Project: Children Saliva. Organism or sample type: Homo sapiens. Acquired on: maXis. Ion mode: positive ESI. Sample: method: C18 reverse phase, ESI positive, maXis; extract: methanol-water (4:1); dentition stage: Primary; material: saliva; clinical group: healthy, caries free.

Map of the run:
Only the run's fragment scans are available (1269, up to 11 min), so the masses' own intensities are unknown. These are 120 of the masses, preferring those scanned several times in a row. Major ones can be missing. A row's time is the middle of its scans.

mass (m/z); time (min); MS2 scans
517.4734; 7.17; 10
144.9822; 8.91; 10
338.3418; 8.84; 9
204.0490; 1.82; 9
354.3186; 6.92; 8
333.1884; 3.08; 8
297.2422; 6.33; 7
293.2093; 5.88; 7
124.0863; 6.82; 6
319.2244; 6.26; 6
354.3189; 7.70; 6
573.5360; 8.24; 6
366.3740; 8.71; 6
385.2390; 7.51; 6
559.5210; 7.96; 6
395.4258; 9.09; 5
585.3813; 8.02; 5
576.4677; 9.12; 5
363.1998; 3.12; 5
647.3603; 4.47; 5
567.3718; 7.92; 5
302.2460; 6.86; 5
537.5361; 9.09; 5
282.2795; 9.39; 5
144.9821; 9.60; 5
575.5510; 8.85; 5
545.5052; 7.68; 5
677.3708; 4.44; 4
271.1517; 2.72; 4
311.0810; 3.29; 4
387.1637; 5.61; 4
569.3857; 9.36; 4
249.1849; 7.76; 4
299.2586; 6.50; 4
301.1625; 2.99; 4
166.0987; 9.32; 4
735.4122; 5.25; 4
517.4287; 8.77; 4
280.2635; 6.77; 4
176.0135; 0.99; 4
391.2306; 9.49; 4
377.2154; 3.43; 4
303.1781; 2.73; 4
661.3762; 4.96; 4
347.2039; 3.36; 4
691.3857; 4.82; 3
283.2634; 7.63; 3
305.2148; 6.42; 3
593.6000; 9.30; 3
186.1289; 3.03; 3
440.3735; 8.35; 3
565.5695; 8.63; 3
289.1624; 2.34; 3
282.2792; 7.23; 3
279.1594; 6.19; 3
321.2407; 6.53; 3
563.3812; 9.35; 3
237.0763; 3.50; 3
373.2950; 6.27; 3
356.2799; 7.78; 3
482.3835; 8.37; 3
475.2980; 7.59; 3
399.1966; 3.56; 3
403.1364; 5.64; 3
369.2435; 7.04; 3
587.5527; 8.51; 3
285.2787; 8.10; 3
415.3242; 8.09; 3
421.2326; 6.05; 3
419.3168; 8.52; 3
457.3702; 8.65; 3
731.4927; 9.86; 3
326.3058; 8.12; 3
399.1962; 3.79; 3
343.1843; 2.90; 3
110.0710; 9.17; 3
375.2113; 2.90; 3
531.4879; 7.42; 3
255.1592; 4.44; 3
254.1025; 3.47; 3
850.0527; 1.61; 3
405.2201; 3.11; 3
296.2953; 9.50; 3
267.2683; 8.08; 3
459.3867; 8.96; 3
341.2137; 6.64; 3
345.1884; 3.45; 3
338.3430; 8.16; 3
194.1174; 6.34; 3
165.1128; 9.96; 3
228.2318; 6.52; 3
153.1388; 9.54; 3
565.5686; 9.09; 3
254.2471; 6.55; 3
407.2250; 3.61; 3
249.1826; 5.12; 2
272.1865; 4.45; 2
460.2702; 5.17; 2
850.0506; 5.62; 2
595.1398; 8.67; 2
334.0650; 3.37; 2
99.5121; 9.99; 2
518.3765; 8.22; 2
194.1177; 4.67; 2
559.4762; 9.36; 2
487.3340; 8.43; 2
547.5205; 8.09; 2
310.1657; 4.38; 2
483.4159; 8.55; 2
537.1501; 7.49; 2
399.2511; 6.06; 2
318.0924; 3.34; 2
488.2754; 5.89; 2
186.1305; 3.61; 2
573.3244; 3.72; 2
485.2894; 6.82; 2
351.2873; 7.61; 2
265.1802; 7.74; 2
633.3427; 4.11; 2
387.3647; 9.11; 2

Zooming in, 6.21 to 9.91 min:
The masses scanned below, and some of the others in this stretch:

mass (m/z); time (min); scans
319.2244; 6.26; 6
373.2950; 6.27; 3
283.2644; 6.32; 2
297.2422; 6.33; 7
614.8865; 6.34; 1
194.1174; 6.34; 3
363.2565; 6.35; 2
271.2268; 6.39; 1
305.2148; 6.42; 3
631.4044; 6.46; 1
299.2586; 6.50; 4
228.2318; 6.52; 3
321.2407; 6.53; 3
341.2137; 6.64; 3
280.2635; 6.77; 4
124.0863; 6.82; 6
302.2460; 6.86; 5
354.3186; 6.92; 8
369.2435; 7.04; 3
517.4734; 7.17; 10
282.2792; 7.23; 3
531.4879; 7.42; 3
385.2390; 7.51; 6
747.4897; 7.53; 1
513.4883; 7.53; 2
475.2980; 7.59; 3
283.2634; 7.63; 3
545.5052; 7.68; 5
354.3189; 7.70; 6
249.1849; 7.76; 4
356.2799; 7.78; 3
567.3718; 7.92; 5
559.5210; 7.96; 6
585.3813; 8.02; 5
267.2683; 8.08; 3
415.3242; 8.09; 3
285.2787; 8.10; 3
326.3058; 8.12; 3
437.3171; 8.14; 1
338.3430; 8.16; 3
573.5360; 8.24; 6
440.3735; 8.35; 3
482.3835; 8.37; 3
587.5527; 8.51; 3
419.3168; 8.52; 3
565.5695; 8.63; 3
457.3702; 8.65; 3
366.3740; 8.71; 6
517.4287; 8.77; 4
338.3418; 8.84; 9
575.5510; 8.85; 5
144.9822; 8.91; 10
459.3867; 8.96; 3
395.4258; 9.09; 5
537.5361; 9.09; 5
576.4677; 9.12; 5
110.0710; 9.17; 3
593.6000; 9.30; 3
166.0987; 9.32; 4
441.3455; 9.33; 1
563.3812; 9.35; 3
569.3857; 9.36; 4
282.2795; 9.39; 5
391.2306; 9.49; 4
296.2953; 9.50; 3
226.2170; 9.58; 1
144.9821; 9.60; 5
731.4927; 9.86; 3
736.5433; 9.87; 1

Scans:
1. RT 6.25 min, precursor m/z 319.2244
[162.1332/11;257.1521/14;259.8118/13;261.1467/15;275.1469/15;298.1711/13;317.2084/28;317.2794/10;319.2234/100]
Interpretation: Composition C18H32NaO3+; not identified further. This ion alone may not settle the call.

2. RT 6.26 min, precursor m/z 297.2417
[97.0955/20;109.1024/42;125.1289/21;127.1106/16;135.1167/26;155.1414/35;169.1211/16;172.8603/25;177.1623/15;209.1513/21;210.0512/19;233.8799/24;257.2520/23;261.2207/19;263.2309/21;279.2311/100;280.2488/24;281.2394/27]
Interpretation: C18H33O3+; most likely C18H32O3 as [M+H]+. No structure assigned.

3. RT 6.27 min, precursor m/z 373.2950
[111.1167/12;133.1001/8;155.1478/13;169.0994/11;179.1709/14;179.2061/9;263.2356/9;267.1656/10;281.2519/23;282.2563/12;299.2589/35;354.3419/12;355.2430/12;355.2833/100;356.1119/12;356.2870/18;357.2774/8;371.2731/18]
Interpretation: Probably MG 18:1;O, C21H40O5, as [M+H]+.
Peak formulas, by exact mass:
  111.1167 = C8H15+
  133.1001 = C10H13+
  263.2356 = C18H31O+
  299.2589 = C18H35O3+ (loss of C3H6O2)
  355.2833 = C21H39O4+ (loss of H2O)

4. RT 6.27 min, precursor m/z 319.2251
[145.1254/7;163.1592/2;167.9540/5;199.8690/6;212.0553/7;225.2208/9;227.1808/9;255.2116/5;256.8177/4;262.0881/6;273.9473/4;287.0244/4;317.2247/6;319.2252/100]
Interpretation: Appears at about the same time as scan 2, and together they fit one molecule, C18H32O3, as [M+H]+ there and [M+Na]+ here. From this scan alone: Tentative composition C20H31O3+. A better scan would help confirm this.

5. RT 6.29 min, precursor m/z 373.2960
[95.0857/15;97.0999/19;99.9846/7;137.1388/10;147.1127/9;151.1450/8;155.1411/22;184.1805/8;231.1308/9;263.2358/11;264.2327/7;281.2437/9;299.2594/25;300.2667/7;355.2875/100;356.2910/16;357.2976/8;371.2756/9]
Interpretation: Composition C21H41O5+; not identified further. A better scan would help confirm this.

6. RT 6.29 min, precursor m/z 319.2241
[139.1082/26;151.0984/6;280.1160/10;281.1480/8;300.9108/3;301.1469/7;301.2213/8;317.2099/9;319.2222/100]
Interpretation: Appears at about the same time as scan 2, and together they fit one molecule, C18H32O3, as [M+H]+ there and [M+Na]+ here. So this ion is probably C18H32NaO3+.

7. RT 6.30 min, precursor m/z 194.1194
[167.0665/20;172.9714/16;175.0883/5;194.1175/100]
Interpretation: Tentative composition C11H16NO2+. A better scan would help confirm this.

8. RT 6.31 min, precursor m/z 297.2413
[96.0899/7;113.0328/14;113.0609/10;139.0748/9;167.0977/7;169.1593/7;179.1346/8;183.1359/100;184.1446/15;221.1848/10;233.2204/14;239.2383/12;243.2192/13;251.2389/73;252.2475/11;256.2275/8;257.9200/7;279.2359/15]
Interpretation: Composition C18H33O3+; not identified further. A better scan would help confirm this. Some main peaks are unassigned, so the spectrum may be mixed.

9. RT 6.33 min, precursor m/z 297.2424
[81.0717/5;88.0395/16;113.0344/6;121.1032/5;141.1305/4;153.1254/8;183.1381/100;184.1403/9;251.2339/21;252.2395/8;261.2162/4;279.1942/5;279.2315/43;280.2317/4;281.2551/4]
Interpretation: C18H33O3+; most likely C18H32O3 as [M+H]+. No structure assigned.
Peak formulas, by exact mass:
  183.1381 = C11H19O2+
  279.2315 = C18H31O2+ (loss of H2O)

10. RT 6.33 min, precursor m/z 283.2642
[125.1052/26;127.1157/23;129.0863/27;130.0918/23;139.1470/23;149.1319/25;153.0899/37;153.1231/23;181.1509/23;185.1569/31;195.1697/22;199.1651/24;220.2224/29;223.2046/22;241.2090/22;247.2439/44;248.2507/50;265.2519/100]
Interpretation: C18H35O2+; most likely C18H34O2 as [M+H]+. No structure assigned. Some main peaks are unassigned, so the spectrum may be mixed.

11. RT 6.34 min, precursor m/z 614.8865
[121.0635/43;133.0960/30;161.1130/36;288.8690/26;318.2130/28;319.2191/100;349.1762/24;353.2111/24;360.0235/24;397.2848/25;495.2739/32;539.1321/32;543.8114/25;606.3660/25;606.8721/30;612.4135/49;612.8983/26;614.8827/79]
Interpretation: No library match. No confident formula. Fragments with one fitting formula: 133.0960 C5H13N2O2+.

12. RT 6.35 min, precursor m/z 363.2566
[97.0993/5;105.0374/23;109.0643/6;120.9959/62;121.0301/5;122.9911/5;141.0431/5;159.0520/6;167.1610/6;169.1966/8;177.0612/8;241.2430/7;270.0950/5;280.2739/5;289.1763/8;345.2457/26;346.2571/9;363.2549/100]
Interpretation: C19H39O4S+; most likely C19H38O4S as [M+H]+. No structure assigned. A better scan would help confirm this.
Peak formulas, by exact mass:
  105.0374 = C4H9OS+
  109.0643 = C7H9O+
  120.9959 = C3H5O3S+
  345.2457 = C19H37O3S+ (loss of H2O)
  363.2549 = C19H39O4S+ (precursor)

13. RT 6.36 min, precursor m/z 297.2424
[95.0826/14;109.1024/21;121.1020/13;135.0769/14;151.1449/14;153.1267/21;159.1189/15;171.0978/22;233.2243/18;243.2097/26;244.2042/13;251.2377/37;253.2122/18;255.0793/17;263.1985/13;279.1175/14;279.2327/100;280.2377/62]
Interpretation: Composition C18H33O3+; not identified further.
Peak formulas, by exact mass:
  121.1020 = C9H13+
  153.1267 = C10H17O+
  243.2097 = C18H27+ (loss of 3 H2O)
  251.2377 = C17H31O+ (loss of CH2O2)
  279.2327 = C18H31O2+ (loss of H2O)

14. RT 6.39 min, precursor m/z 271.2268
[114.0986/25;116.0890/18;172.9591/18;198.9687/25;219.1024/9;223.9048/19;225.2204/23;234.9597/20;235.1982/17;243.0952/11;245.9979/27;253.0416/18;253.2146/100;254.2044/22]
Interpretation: Tentative composition C16H31O3+. Some main peaks are unassigned, so the spectrum may be mixed.

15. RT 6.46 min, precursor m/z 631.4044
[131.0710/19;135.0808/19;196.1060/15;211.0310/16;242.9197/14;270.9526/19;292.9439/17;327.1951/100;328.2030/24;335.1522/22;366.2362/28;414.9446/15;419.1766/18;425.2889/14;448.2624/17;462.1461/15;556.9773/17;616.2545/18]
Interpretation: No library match. No confident formula. Fragments with one fitting formula: 135.0808 C9H11O+, 131.0710 C6H11O3+.

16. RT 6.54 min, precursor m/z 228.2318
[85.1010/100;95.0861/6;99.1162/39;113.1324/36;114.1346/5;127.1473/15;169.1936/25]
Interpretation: Composition C14H30NO+; not identified further.
Peak formulas, by exact mass:
  85.1010 = C6H13+
  95.0861 = C7H11+
  99.1162 = C7H15+
  113.1324 = C8H17+
  127.1473 = C9H19+

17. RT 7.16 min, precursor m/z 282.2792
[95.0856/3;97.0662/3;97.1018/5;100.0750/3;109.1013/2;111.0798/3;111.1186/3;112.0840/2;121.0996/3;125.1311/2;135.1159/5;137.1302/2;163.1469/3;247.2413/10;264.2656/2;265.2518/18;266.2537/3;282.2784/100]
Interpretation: C18H36NO+; most likely C18H35NO as [M+H]+. No structure assigned. Class: Fatty Acyls.
Peak formulas, by exact mass:
  95.0856 = C7H11+
  97.1018 = C7H13+
  100.0750 = C5H10NO+
  109.1013 = C8H13+
  111.0798 = C7H11O+
  135.1159 = C10H15+
  247.2413 = C18H31+ (loss of H2O + NH3)
  265.2518 = C18H33O+ (loss of NH3)
  282.2784 = C18H36NO+ (precursor)

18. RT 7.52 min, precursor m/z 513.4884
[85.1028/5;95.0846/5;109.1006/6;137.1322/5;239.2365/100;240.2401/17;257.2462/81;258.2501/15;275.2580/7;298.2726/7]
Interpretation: Composition C32H65O4+; not identified further. Class: Fatty Acyls.
Peak formulas, by exact mass:
  95.0846 = C7H11+
  109.1006 = C8H13+
  137.1322 = C10H17+
  239.2365 = C16H31O+
  257.2462 = C16H33O2+
  275.2580 = C16H35O3+

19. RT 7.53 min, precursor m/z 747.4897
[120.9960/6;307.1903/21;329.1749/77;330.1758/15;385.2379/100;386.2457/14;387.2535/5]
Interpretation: Tentative composition C48H59N8+.
Peak formulas, by exact mass:
  307.1903 = C19H23N4+
  329.1749 = C21H21N4+
  385.2379 = C25H29N4+
  386.2457 = C25H30N4+•
  387.2535 = C25H31N4+

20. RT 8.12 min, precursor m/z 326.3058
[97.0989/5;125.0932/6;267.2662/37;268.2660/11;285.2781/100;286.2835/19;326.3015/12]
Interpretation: Composition C20H40NO2+; not identified further.
Peak formulas, by exact mass:
  267.2662 = C18H35O+ (loss of C2H5NO)
  285.2781 = C18H37O2+ (loss of C2H3N)
  326.3015 = C20H40NO2+ (precursor)

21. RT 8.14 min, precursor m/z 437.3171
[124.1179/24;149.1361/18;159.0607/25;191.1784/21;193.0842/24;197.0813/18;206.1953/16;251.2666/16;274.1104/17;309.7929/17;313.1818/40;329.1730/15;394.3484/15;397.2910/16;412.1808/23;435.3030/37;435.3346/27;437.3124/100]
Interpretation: Tentative composition C28H41N2O2+. Some main peaks are unassigned, so the spectrum may be mixed.

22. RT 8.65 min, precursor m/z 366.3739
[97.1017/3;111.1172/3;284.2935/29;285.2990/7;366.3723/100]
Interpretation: Composition C24H48NO+; not identified further.
Ranked candidates for C24H47NO [M+H]+:
  N-cyclohexyloctadecanamide, CCCCCCCCCCCCCCCCCC(=O)NC1CCCCC1 14%
  N-cyclohexyl-7-ethyl-2-pentylundecanamide, CCCCCC(CCCCC(CC)CCCC)C(=O)NC1CCCCC1 12%
  other 74%
Peak formulas, by exact mass:
  97.1017 = C7H13+
  111.1172 = C8H15+
  284.2935 = C18H38NO+ (loss of C6H10)
  366.3723 = C24H48NO+ (precursor)

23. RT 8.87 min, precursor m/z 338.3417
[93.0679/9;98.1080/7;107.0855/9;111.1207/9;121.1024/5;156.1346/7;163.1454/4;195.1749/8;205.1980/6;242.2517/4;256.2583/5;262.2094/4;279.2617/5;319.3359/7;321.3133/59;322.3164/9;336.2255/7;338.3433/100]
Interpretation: Composition C22H44NO+; not identified further.
Peak formulas, by exact mass:
  107.0855 = C8H11+
  195.1749 = C13H23O+
  321.3133 = C22H41O+ (loss of NH3)
  338.3433 = C22H44NO+ (precursor)

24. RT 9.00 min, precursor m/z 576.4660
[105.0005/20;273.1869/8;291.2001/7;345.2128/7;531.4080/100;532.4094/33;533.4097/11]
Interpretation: Tentative composition C32H66NO5S+. A better scan would help confirm this.
Peak formulas, by exact mass:
  105.0005 = C3H5O2S+
  273.1869 = C15H29O2S+
  291.2001 = C15H31O3S+
  531.4080 = C30H59O5S+ (loss of C2H7N)

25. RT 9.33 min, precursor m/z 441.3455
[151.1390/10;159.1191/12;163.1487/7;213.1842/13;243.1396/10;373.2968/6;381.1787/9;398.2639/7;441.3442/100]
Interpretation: Tentative composition C24H51NaO3P+. This ion alone may not settle the call.

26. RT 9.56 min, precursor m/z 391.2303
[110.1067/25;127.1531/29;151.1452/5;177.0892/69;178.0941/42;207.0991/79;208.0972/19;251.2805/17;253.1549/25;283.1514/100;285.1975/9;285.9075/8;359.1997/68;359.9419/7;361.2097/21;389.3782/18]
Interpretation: [M+H]+ of C15H30N6O6. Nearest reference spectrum Hexa(methoxymethyl)melamine, COCN(COC)c1nc(N(COC)COC)nc(N(COC)COC)n1; the fit is partial, so an isomer is as likely. Belongs to Organic nitrogen compounds / Organonitrogen compounds.
Peak formulas, by exact mass:
  207.0991 = C8H11N6O+
  208.0972 = C11H14NO3+
  283.1514 = C13H21N3O4+•

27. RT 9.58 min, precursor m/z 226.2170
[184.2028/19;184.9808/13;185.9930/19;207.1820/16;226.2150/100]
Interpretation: Tentative composition C14H28NO+.

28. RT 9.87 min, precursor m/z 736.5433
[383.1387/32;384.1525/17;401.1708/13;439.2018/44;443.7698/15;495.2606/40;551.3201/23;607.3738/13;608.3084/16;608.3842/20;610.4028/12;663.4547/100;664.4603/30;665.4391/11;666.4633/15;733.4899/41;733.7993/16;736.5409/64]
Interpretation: Tentative composition C51H71NNaO+.

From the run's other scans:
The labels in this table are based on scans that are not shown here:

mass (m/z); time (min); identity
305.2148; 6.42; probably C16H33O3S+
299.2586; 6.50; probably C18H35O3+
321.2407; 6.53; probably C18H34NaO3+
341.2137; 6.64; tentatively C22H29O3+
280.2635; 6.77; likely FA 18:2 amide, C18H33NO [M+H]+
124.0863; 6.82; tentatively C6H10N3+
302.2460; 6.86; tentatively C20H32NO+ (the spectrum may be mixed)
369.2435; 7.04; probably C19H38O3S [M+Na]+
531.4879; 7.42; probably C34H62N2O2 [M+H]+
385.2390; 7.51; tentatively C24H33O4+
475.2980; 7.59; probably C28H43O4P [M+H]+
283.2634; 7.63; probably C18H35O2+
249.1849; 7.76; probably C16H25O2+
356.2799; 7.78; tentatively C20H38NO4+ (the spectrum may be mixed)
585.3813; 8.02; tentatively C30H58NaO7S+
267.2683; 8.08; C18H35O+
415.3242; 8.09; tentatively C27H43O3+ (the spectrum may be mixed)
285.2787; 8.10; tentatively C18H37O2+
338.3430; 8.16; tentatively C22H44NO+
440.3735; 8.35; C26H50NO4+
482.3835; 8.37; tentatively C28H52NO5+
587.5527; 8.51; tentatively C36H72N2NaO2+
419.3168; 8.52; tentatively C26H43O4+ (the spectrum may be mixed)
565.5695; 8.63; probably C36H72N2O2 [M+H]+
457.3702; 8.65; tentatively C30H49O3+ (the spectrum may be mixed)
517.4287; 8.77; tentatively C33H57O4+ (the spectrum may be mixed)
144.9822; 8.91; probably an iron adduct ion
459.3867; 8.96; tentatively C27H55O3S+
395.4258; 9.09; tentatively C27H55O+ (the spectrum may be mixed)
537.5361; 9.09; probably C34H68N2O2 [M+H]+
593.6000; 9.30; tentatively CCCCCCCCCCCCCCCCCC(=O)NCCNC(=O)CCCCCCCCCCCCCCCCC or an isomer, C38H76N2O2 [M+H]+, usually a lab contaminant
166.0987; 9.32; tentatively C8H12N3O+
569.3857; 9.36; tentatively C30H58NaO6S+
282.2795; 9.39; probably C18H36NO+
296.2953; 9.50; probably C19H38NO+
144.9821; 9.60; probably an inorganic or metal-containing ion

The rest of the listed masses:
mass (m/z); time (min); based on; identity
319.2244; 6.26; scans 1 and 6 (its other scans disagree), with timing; probably [M+Na]+ of the molecule that gives 297.2422 (C18H32O3)
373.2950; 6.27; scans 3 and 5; likely MG 18:1;O, C21H40O5 [M+H]+
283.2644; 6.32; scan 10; probably C18H34O2 [M+H]+ (the spectrum may be mixed)
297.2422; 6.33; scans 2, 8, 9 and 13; probably C18H32O3 [M+H]+
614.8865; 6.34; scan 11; unlabelled
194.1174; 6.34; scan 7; tentatively C11H16NO2+
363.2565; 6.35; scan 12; probably C19H38O4S [M+H]+
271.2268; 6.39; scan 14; tentatively C16H31O3+ (the spectrum may be mixed)
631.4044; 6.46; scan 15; unlabelled
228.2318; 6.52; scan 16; C14H30NO+
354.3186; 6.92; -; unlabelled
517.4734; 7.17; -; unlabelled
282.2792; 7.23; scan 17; probably C18H35NO [M+H]+
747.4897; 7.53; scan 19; tentatively C48H59N8+
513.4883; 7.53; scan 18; C32H65O4+
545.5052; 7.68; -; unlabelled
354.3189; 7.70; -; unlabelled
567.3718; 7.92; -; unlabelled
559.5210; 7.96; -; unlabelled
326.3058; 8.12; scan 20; C20H40NO2+
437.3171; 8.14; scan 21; tentatively C28H41N2O2+ (the spectrum may be mixed)
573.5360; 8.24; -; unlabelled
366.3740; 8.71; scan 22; C24H48NO+
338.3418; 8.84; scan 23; C22H44NO+
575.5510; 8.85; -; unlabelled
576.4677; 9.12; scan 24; tentatively C32H66NO5S+
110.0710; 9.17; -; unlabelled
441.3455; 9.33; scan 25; tentatively C24H51NaO3P+
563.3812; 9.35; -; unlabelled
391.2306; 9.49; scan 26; tentatively Hexa(methoxymethyl)melamine or an isomer, C15H30N6O6 [M+H]+, usually a lab contaminant
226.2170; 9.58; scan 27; tentatively C14H28NO+
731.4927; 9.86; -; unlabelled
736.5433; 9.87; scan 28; tentatively C51H71NNaO+

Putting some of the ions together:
- At 6.33 min, 2 masses probably come from one molecule, C18H32O3: 297.2422 [M+H]+ and 319.2244 [M+Na]+.